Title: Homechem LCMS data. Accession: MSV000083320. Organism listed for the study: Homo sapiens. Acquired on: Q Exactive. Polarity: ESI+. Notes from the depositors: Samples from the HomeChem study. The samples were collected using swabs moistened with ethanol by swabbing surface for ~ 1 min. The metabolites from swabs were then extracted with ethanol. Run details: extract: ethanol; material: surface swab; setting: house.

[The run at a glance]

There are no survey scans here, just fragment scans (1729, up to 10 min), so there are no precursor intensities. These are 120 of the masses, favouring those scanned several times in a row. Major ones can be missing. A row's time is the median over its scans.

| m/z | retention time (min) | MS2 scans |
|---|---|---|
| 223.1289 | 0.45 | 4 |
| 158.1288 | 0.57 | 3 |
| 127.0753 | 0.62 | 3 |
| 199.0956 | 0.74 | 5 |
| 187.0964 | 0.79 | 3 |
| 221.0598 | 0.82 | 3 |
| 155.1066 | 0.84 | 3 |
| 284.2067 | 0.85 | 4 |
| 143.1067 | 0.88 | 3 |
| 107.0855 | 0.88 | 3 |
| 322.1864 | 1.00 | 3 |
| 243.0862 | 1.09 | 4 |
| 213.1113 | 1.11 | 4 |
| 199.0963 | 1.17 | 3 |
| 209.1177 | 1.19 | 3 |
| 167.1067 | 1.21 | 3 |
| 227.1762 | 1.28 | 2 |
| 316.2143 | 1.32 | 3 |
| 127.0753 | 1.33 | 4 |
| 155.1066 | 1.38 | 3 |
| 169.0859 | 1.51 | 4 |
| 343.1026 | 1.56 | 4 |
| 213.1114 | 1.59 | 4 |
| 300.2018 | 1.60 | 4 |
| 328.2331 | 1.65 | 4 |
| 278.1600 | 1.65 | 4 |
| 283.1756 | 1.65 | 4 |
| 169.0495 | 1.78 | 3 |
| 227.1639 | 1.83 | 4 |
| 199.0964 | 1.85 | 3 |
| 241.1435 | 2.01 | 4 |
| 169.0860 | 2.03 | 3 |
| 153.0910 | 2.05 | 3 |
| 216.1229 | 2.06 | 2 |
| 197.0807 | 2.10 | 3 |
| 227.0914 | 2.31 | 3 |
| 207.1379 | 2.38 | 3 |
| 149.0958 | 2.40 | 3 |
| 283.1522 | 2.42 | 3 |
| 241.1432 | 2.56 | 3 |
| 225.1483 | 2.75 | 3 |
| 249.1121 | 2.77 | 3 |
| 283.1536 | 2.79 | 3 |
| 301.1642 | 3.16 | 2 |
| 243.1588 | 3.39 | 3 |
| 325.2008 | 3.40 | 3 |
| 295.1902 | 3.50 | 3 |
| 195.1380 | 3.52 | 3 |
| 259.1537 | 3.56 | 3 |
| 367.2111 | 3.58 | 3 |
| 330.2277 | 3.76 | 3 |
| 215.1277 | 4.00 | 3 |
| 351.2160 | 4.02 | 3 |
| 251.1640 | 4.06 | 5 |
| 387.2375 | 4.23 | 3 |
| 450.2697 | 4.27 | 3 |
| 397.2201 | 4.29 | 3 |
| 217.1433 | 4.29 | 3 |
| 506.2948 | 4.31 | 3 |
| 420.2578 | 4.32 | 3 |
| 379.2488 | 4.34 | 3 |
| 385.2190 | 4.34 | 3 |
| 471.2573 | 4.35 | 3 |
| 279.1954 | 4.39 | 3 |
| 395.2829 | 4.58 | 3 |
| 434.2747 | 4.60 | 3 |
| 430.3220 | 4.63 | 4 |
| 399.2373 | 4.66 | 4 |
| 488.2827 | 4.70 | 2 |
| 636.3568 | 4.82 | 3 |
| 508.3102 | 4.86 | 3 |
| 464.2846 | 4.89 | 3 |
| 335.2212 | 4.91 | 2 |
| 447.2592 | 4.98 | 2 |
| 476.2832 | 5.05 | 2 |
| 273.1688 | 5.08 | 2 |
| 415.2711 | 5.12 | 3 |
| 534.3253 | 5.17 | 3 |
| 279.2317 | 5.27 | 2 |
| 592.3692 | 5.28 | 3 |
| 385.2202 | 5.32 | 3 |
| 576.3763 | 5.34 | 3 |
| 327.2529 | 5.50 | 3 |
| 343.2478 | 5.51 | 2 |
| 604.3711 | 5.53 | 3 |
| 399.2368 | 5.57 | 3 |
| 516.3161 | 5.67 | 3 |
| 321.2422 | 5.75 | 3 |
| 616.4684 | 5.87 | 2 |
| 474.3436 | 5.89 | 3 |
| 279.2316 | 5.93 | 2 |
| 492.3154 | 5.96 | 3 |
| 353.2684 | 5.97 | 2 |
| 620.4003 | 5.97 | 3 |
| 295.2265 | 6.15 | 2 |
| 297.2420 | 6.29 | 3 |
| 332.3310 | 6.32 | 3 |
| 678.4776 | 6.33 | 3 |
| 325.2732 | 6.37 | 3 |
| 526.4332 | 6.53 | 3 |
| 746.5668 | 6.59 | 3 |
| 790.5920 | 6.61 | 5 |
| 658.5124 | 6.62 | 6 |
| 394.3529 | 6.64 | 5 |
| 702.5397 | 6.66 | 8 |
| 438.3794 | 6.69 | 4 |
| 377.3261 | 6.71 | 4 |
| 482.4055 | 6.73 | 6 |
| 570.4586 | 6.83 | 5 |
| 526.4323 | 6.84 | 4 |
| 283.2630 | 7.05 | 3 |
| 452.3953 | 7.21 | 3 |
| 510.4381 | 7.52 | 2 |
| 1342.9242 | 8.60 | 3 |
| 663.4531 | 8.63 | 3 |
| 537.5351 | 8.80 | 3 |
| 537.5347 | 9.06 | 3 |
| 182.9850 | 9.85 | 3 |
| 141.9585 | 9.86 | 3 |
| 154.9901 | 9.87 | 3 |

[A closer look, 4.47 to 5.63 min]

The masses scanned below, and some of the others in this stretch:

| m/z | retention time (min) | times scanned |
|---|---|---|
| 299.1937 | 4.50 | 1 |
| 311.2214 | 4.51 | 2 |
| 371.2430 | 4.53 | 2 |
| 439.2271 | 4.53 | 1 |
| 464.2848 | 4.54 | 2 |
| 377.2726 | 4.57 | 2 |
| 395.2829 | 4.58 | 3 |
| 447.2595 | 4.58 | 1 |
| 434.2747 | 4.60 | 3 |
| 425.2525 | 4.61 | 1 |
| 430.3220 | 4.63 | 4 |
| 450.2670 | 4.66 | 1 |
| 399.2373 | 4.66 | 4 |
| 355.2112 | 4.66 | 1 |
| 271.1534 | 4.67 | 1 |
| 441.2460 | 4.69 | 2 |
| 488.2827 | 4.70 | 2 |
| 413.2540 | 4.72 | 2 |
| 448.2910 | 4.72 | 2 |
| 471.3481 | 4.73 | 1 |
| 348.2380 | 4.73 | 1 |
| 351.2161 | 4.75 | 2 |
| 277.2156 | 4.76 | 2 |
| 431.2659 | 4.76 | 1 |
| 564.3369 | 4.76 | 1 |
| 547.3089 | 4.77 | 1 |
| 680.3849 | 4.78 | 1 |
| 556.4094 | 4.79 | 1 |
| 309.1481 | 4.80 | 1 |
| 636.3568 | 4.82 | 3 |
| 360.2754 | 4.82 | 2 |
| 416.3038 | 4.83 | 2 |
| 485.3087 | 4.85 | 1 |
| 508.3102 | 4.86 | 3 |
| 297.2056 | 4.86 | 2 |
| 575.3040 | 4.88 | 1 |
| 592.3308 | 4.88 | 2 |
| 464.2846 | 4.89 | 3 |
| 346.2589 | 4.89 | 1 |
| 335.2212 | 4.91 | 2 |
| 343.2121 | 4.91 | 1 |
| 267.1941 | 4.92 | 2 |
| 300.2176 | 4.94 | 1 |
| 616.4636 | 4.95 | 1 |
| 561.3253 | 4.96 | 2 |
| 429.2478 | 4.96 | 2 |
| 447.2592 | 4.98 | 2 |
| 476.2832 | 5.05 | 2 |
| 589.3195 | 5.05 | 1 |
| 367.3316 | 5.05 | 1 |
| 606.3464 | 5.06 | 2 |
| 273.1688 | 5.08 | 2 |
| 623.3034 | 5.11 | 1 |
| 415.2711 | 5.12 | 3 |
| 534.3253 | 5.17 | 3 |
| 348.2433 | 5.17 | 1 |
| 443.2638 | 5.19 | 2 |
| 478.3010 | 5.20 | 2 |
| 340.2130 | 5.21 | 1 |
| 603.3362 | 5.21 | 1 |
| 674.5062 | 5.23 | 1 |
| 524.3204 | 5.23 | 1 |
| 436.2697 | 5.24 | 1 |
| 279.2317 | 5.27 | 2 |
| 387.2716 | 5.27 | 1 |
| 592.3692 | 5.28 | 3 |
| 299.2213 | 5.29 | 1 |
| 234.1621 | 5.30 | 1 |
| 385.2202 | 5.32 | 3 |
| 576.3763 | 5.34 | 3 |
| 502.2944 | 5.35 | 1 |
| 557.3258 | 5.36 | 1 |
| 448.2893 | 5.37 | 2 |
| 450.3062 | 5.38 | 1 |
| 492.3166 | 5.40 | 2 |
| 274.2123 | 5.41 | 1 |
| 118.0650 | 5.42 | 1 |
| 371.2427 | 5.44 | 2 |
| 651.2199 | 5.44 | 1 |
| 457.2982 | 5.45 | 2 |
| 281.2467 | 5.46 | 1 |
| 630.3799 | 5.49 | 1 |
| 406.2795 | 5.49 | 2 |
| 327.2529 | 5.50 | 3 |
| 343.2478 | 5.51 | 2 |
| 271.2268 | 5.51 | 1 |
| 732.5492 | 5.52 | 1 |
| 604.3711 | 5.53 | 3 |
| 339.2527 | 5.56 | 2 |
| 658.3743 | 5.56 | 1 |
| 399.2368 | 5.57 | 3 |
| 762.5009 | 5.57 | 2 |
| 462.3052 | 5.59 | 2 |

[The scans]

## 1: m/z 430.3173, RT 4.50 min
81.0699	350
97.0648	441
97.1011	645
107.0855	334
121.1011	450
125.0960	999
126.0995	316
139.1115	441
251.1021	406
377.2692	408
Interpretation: C23H44NO6+; most likely C23H40O6 as [M+NH4]+. No structure assigned. This scan alone may not settle the call.
Peak assignments: 81.0699 C6H9+; 97.0648 C6H9O+; 97.1011 C7H13+; 107.0855 C8H11+; 139.1115 C9H15O+; 377.2692 C23H37O4+ (2 H2O + NH3 lost)

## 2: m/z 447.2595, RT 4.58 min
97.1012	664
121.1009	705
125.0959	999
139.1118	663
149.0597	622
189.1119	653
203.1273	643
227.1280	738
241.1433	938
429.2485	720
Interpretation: Ion formula probably C22H39O9+.
Peak assignments: 97.1012 C7H13+; 139.1118 C9H15O+; 149.0597 C9H9O2+; 189.1119 C9H17O4+; 203.1273 C10H19O4+; 227.1280 C12H19O4+; 241.1433 C13H21O4+; 429.2485 C22H37O8+ (H2O lost)

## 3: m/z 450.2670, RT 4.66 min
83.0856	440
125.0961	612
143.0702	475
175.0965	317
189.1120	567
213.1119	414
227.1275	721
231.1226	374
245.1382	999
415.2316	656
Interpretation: Fragments with one fitting formula: 143.0702 C7H11O3+, 83.0856 C6H11+.

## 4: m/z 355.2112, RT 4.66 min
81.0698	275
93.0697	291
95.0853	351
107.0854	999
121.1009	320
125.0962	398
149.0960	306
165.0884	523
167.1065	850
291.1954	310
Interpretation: C19H31O6+; most likely C19H30O6 as [M+H]+. No structure assigned.
Peak assignments: 81.0698 C6H9+; 93.0697 C7H9+; 95.0853 C7H11+; 107.0854 C8H11+; 149.0960 C10H13O+; 167.1065 C10H15O2+; 291.1954 C18H27O3+ (CH2O2 + H2O lost)

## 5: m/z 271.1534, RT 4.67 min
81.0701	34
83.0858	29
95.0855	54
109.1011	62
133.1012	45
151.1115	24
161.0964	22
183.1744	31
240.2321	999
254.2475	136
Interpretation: Fragments with one fitting formula: 109.1011 C8H13+, 95.0855 C7H11+.

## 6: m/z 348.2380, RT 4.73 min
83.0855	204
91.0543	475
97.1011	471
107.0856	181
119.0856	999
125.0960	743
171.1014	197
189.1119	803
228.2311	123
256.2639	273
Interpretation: Ion formula probably C17H34NO6+.
Peak assignments: 83.0855 C6H11+; 91.0543 C7H7+; 97.1011 C7H13+; 107.0856 C8H11+; 119.0856 C9H11+; 171.1014 C9H15O3+; 189.1119 C9H17O4+; 228.2311 C14H30NO+

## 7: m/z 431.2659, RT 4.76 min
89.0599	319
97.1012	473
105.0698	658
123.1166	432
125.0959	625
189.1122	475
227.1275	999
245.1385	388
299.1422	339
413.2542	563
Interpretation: Ion formula probably C22H39O8+.
Peak assignments: 89.0599 C4H9O2+; 97.1012 C7H13+; 105.0698 C8H9+; 123.1166 C9H15+; 189.1122 C9H17O4+; 227.1275 C12H19O4+; 245.1385 C12H21O5+; 413.2542 C22H37O7+ (H2O lost)

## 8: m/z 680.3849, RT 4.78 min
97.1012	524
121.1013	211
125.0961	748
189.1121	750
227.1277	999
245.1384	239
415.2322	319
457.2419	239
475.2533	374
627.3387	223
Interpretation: Ion formula probably C32H58NO14+.
Peak assignments: 97.1012 C7H13+; 189.1121 C9H17O4+; 227.1277 C12H19O4+; 245.1384 C12H21O5+; 415.2322 C21H35O8+; 457.2419 C23H37O9+; 475.2533 C23H39O10+; 627.3387 C32H51O12+ (2 H2O + NH3 lost)

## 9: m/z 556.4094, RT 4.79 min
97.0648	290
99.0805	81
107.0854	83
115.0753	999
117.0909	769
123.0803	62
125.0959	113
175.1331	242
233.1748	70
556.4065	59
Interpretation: Fragments with one fitting formula: 117.0909 C6H13O2+, 115.0753 C6H11O2+, 107.0854 C8H11+, 99.0805 C6H11O+, 97.0648 C6H9O+. Formula candidates: C33H54N3O4+ 0.12.

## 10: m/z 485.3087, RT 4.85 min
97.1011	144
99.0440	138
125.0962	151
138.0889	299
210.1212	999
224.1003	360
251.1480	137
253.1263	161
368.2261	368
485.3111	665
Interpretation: Fragments with one fitting formula: 99.0440 C5H7O2+, 97.1011 C7H13+.

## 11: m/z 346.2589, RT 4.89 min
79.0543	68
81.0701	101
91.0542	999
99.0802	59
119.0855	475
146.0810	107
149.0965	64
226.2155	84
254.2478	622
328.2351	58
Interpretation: Ion formula C18H36NO5+; adduct and structure open. This scan alone may not settle the call.
Peak assignments: 79.0543 C6H7+; 81.0701 C6H9+; 91.0542 C7H7+; 99.0802 C6H11O+; 119.0855 C9H11+; 149.0965 C10H13O+; 226.2155 C14H28NO+; 254.2478 C16H32NO+ (C2H4O4 lost)

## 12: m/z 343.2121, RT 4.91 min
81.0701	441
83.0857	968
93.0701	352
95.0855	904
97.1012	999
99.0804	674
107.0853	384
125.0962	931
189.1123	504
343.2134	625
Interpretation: Fragments with one fitting formula: 107.0853 C8H11+, 99.0804 C6H11O+, 97.1012 C7H13+, 95.0855 C7H11+, 93.0701 C7H9+, 83.0857 C6H11+, 81.0701 C6H9+.

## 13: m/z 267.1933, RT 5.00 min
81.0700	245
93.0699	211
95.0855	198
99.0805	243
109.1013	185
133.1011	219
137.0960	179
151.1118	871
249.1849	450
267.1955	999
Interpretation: Fragments with one fitting formula: 99.0805 C6H11O+.

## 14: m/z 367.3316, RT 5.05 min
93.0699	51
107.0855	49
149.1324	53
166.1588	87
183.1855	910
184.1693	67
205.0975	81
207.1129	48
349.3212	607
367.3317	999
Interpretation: [M+H]+ of C22H42N2O2, probably 1,13-diazacyclotetracosane-2,14-dione, O=C1CCCCCCCCCCNC(=O)CCCCCCCCCCN1.
Candidates for C22H42N2O2 [M+H]+, with the chance of each: 1,13-diazacyclotetracosane-2,14-dione, O=C1CCCCCCCCCCNC(=O)CCCCCCCCCCN1, p=0.74; other, p=0.26
Peak assignments: 93.0699 C7H9+; 107.0855 C8H11+; 149.1324 C11H17+; 166.1588 C11H20N+; 183.1855 C11H23N2+; 184.1693 C11H22NO+; 349.3212 C22H41N2O+ (H2O lost); 367.3317 precursor

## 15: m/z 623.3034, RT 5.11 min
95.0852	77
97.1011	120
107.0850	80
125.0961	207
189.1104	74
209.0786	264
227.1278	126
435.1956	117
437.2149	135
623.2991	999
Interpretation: Fragments with one fitting formula: 107.0850 C8H11+, 97.1011 C7H13+, 95.0852 C7H11+.

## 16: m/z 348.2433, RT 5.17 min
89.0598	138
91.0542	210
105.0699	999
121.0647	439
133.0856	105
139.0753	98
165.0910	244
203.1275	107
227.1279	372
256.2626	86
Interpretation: Fragments with one fitting formula: 133.0856 C6H13O3+, 121.0647 C8H9O+, 105.0699 C8H9+, 91.0542 C7H7+, 89.0598 C4H9O2+.

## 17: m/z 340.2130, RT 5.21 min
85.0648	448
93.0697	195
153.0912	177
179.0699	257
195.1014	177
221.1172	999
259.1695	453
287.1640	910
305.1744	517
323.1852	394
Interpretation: Ion formula probably C18H30NO5+.
Peak assignments: 85.0648 C5H9O+; 93.0697 C7H9+; 153.0912 C9H13O2+; 179.0699 C10H11O3+; 195.1014 C11H15O3+; 221.1172 C13H17O3+; 259.1695 C17H23O2+; 287.1640 C18H23O3+ (2 H2O + NH3 lost); 305.1744 C18H25O4+ (H2O + NH3 lost); 323.1852 C18H27O5+ (NH3 lost)

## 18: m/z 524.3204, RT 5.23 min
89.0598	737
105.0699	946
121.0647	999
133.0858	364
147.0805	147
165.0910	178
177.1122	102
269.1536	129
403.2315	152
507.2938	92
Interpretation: Ion formula probably C28H46NO8+.
Peak assignments: 105.0699 C8H9+; 121.0647 C8H9O+; 147.0805 C10H11O+; 165.0910 C10H13O2+; 269.1536 C18H21O2+; 403.2315 C20H35O8+; 507.2938 C28H43O8+ (NH3 lost)

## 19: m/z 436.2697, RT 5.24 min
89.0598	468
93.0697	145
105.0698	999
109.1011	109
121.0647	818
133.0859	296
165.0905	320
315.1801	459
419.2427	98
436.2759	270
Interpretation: C24H38NO6+; most likely C24H34O6 as [M+NH4]+. No structure assigned.
Candidates for C24H34O6 [M+NH4]+, with the chance of each: CC(c1ccccc1)c1ccc(OCCOCCOCCOCCOCCO)cc1 (in silico), p=0.10; other, p=0.90
Peak assignments: 93.0697 C7H9+; 105.0698 C8H9+; 109.1011 C8H13+; 121.0647 C8H9O+; 165.0905 C10H13O2+; 315.1801 C16H27O6+; 419.2427 C24H35O6+ (NH3 lost)

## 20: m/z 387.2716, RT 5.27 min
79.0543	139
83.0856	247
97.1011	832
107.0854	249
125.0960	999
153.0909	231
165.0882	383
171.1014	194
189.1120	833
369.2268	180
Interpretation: Ion formula probably C19H40NaO6+. This ion alone may not settle the call.
Peak assignments: 79.0543 C6H7+; 83.0856 C6H11+; 97.1011 C7H13+; 107.0854 C8H11+; 153.0909 C9H13O2+; 171.1014 C9H15O3+; 189.1120 C9H17O4+

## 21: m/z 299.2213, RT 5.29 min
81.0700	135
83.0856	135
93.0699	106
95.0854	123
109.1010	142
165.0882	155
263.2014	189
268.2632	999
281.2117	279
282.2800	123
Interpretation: Ion formula probably C17H31O4+.

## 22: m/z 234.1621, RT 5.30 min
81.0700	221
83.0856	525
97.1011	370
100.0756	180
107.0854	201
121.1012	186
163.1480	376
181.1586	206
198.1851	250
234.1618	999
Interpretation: Tentatively 12-chlorododecanamide, NC(=O)CCCCCCCCCCCCl or a related isomer (C12H24ClNO, [M+H]+).
Peak assignments: 81.0700 C6H9+; 83.0856 C6H11+; 97.1011 C7H13+; 100.0756 C5H10NO+; 107.0854 C8H11+; 198.1851 C12H24NO+ (HCl lost); 234.1618 precursor

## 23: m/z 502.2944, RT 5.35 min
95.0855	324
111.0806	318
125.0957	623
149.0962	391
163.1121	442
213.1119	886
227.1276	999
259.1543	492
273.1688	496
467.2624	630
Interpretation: Fragments with one fitting formula: 163.1121 C11H15O+, 149.0962 C10H13O+, 111.0806 C7H11O+, 95.0855 C7H11+.

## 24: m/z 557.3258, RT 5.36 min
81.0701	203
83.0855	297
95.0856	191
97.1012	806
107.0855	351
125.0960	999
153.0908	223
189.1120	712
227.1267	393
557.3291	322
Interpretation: Formula candidates: C36H45O5+ 0.87. If C36H45O5+: fragment formulas: 227.1267 C12H19O4+, 189.1120 C9H17O4+, 153.0908 C9H13O2+, 107.0855 C8H11+, 97.1012 C7H13+, 95.0856 C7H11+, 83.0855 C6H11+, 81.0701 C6H9+.

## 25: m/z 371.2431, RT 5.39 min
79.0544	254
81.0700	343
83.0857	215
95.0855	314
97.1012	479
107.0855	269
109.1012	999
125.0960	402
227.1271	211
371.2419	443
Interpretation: C20H35O6+; most likely C20H34O6 as [M+H]+. No structure assigned.
Candidates for C20H34O6 [M+H]+, with the chance of each: CCC1OC(=O)C(C)C(=O)C(C)C(O)C(C)CCC(=O)C(C)C(O)C1C, p=0.06; CC1CCCC2(C)OC2CCOC(=O)CC(O)C(C)(C)C(=O)C(C)C1O, p=0.04; CCC1OC(=O)C(C)C(O)C(C)C(=O)C(C)CC(C)C(=O)CC(O)C1C, p=0.03; other, p=0.87
Peak assignments: 79.0544 C6H7+; 81.0700 C6H9+; 83.0857 C6H11+; 95.0855 C7H11+; 97.1012 C7H13+; 107.0855 C8H11+; 109.1012 C8H13+; 227.1271 C12H19O4+; 371.2419 precursor

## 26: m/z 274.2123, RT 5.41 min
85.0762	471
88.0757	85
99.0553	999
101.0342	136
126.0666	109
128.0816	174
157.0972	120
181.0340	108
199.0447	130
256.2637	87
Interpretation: Fragments with one fitting formula: 157.0972 C7H13N2O2+, 128.0816 C5H10N3O+, 101.0342 C3H5N2O2+, 99.0553 C4H7N2O+, 88.0757 C4H10NO+, 85.0762 C4H9N2+. Formula candidates: C13H28N3O3+ 0.35.

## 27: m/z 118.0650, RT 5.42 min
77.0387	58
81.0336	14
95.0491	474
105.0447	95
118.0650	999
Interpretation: Ion formula probably C8H8N+.

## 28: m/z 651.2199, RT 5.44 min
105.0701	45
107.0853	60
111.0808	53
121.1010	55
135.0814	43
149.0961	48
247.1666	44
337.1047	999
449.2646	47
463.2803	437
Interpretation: Ion formula probably C36H36NaO10+.
Peak assignments: 105.0701 C8H9+; 107.0853 C8H11+; 111.0808 C7H11O+; 149.0961 C10H13O+; 247.1666 C14H24NaO2+; 337.1047 C18H18NaO5+

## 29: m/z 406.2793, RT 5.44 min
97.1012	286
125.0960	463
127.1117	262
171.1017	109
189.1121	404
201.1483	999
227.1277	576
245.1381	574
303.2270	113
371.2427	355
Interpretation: Ion formula probably C20H40NO7+.
Peak assignments: 97.1012 C7H13+; 127.1117 C8H15O+; 171.1017 C9H15O3+; 189.1121 C9H17O4+; 201.1483 C11H21O3+; 245.1381 C12H21O5+; 371.2427 C20H35O6+ (H2O + NH3 lost)

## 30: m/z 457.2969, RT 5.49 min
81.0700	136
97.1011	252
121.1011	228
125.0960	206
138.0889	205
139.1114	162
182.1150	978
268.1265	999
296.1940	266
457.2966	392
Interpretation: Fragments with one fitting formula: 139.1114 C9H15O+, 97.1011 C7H13+, 81.0700 C6H9+.

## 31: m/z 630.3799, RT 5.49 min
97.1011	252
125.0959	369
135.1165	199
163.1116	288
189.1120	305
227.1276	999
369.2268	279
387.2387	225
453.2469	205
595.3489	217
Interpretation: Fragments with one fitting formula: 163.1116 C11H15O+, 135.1165 C10H15+, 97.1011 C7H13+.

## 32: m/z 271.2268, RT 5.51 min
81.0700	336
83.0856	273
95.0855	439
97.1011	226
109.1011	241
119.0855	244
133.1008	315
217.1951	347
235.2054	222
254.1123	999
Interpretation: C16H31O3+; most likely C16H30O3 as [M+H]+. No structure assigned.
Peak assignments: 81.0700 C6H9+; 83.0856 C6H11+; 95.0855 C7H11+; 97.1011 C7H13+; 109.1011 C8H13+; 119.0855 C9H11+; 133.1008 C10H13+; 217.1951 C16H25+ (3 H2O lost); 235.2054 C16H27O+ (2 H2O lost)

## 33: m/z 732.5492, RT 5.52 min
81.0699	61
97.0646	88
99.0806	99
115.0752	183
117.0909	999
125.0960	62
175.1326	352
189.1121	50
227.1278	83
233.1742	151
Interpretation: [M+NH4]+ of C36H74O13; best candidate, uncertain: PPG (12), CC(O)COC(C)COC(C)COC(C)COC(C)COC(C)COC(C)COC(C)COC(C)COC(C)COC(C)COC(C)CO. This scan alone may not settle the call.
Candidates for C36H74O13 [M+NH4]+, with the chance of each: PPG (12), CC(O)COC(C)COC(C)COC(C)COC(C)COC(C)COC(C)COC(C)COC(C)COC(C)COC(C)COC(C)CO, p=0.55; OCCCOCCCOCCCOCCCOCCCOCCCOCCCOCCCOCCCOCCCOCCCOCCCO, p=0.04; other, p=0.41
Peak assignments: 81.0699 C6H9+; 97.0646 C6H9O+; 99.0806 C6H11O+; 115.0752 C6H11O2+; 117.0909 C6H13O2+; 175.1326 C9H19O3+; 189.1121 C9H17O4+; 227.1278 C12H19O4+; 233.1742 C12H25O4+

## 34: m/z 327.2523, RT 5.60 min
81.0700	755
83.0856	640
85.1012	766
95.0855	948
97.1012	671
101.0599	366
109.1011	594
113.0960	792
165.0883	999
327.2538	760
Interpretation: Ion formula C19H35O4+; adduct and structure open.
Peak assignments: 81.0700 C6H9+; 83.0856 C6H11+; 85.1012 C6H13+; 95.0855 C7H11+; 97.1012 C7H13+; 101.0599 C5H9O2+; 109.1011 C8H13+; 113.0960 C7H13O+; 327.2538 precursor

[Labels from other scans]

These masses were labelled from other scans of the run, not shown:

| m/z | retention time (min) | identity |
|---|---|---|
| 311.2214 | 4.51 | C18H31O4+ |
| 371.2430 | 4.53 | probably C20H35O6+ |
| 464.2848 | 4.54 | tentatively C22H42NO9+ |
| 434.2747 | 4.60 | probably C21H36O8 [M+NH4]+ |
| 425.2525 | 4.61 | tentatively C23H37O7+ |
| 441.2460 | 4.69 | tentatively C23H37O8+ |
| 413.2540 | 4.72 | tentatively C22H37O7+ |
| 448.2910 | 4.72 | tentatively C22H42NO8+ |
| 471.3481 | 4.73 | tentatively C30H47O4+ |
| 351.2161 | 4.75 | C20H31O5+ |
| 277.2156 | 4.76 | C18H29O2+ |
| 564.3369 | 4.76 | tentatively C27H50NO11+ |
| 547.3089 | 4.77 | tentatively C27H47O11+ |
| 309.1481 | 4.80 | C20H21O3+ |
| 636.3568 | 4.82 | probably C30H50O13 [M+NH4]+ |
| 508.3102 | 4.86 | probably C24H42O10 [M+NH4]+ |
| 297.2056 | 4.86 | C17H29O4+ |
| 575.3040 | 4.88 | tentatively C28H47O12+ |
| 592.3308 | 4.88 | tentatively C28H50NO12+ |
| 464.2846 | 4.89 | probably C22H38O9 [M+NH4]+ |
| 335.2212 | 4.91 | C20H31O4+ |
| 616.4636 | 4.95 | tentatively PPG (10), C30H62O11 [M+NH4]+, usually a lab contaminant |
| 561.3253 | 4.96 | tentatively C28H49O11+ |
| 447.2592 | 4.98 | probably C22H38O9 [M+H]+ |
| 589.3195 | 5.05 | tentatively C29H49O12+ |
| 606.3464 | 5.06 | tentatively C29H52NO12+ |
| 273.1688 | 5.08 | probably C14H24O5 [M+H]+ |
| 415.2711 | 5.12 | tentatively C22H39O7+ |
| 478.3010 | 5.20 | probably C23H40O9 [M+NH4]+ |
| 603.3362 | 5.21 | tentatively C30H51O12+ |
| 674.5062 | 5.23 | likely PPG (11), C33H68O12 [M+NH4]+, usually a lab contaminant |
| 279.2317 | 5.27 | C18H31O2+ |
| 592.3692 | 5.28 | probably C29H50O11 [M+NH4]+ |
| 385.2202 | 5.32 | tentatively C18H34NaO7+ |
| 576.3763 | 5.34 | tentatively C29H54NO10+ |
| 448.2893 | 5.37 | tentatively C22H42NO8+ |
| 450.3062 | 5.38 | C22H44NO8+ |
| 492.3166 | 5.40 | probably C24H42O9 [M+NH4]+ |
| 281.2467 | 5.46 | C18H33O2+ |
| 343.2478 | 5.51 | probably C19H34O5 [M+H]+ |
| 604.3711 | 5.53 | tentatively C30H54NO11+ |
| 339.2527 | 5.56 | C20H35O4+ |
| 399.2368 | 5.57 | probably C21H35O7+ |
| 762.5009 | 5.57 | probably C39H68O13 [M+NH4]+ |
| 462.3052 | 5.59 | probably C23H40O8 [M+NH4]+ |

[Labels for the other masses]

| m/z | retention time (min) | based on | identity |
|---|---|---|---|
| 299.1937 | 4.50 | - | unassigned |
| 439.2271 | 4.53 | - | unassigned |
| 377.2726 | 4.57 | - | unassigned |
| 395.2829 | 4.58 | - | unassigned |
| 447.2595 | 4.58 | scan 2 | tentatively C22H39O9+ |
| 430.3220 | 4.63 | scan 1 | probably C23H40O6 [M+NH4]+ |
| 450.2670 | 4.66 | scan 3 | unassigned |
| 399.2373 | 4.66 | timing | probably [M+H-H2O]+ of the molecule that gives 434.2747 (C21H36O8) |
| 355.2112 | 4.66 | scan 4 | probably C19H30O6 [M+H]+ |
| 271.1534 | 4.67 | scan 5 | unassigned |
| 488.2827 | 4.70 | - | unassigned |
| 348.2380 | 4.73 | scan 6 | tentatively C17H34NO6+ |
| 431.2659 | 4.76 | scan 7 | tentatively C22H39O8+ |
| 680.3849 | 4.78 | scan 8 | tentatively C32H58NO14+ |
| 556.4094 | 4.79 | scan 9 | unassigned |
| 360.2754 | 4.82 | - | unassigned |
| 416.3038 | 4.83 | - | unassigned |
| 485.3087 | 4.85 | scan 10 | unassigned |
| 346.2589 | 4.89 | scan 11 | probably C18H36NO5+ |
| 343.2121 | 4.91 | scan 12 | unassigned |
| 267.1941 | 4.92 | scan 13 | unassigned |
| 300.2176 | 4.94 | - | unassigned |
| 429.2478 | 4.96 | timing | probably [M+H-H2O]+ of the molecule that gives 447.2592 (C22H38O9) |
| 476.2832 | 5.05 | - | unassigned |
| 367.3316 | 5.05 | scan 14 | likely 1,13-diazacyclotetracosane-2,14-dione, C22H42N2O2 [M+H]+, usually a lab contaminant |
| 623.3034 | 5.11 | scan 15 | unassigned |
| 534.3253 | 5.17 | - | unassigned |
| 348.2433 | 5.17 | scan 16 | unassigned |
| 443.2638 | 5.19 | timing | probably [M+H-H2O]+ of the molecule that gives 478.3010 (C23H40O9) |
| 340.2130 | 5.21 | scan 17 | tentatively C18H30NO5+ |
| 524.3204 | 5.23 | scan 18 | tentatively C28H46NO8+ |
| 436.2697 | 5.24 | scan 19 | probably C24H34O6 [M+NH4]+ |
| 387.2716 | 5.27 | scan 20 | tentatively C19H40NaO6+ |
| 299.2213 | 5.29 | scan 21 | tentatively C17H31O4+ |
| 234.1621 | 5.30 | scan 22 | tentatively 12-chlorododecanamide or an isomer, C12H24ClNO [M+H]+ |
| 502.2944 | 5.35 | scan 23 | unassigned |
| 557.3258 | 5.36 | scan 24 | unassigned |
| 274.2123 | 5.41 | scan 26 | unassigned |
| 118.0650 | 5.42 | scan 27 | tentatively C8H8N+ |
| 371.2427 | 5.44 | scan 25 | probably C20H34O6 [M+H]+ |
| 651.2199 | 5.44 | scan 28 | tentatively C36H36NaO10+ |
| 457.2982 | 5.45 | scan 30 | unassigned |
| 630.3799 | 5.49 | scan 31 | unassigned |
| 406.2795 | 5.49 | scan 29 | tentatively C20H40NO7+ |
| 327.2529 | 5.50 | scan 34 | C19H35O4+ |
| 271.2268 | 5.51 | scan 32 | probably C16H30O3 [M+H]+ |
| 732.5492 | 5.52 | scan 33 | tentatively PPG (12), C36H74O13 [M+NH4]+, usually a lab contaminant |
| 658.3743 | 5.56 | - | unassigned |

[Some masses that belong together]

- At 4.60 min, 2 masses probably come from one molecule, C21H36O8: 434.2747 [M+NH4]+ and 399.2373 [M+H-H2O]+.
- At 4.98 min, 2 masses probably come from one molecule, C22H38O9: 447.2592 [M+H]+ and 429.2478 [M+H-H2O]+.
- At 5.20 min, 2 masses probably come from one molecule, C23H40O9: 478.3010 [M+NH4]+ and 443.2638 [M+H-H2O]+.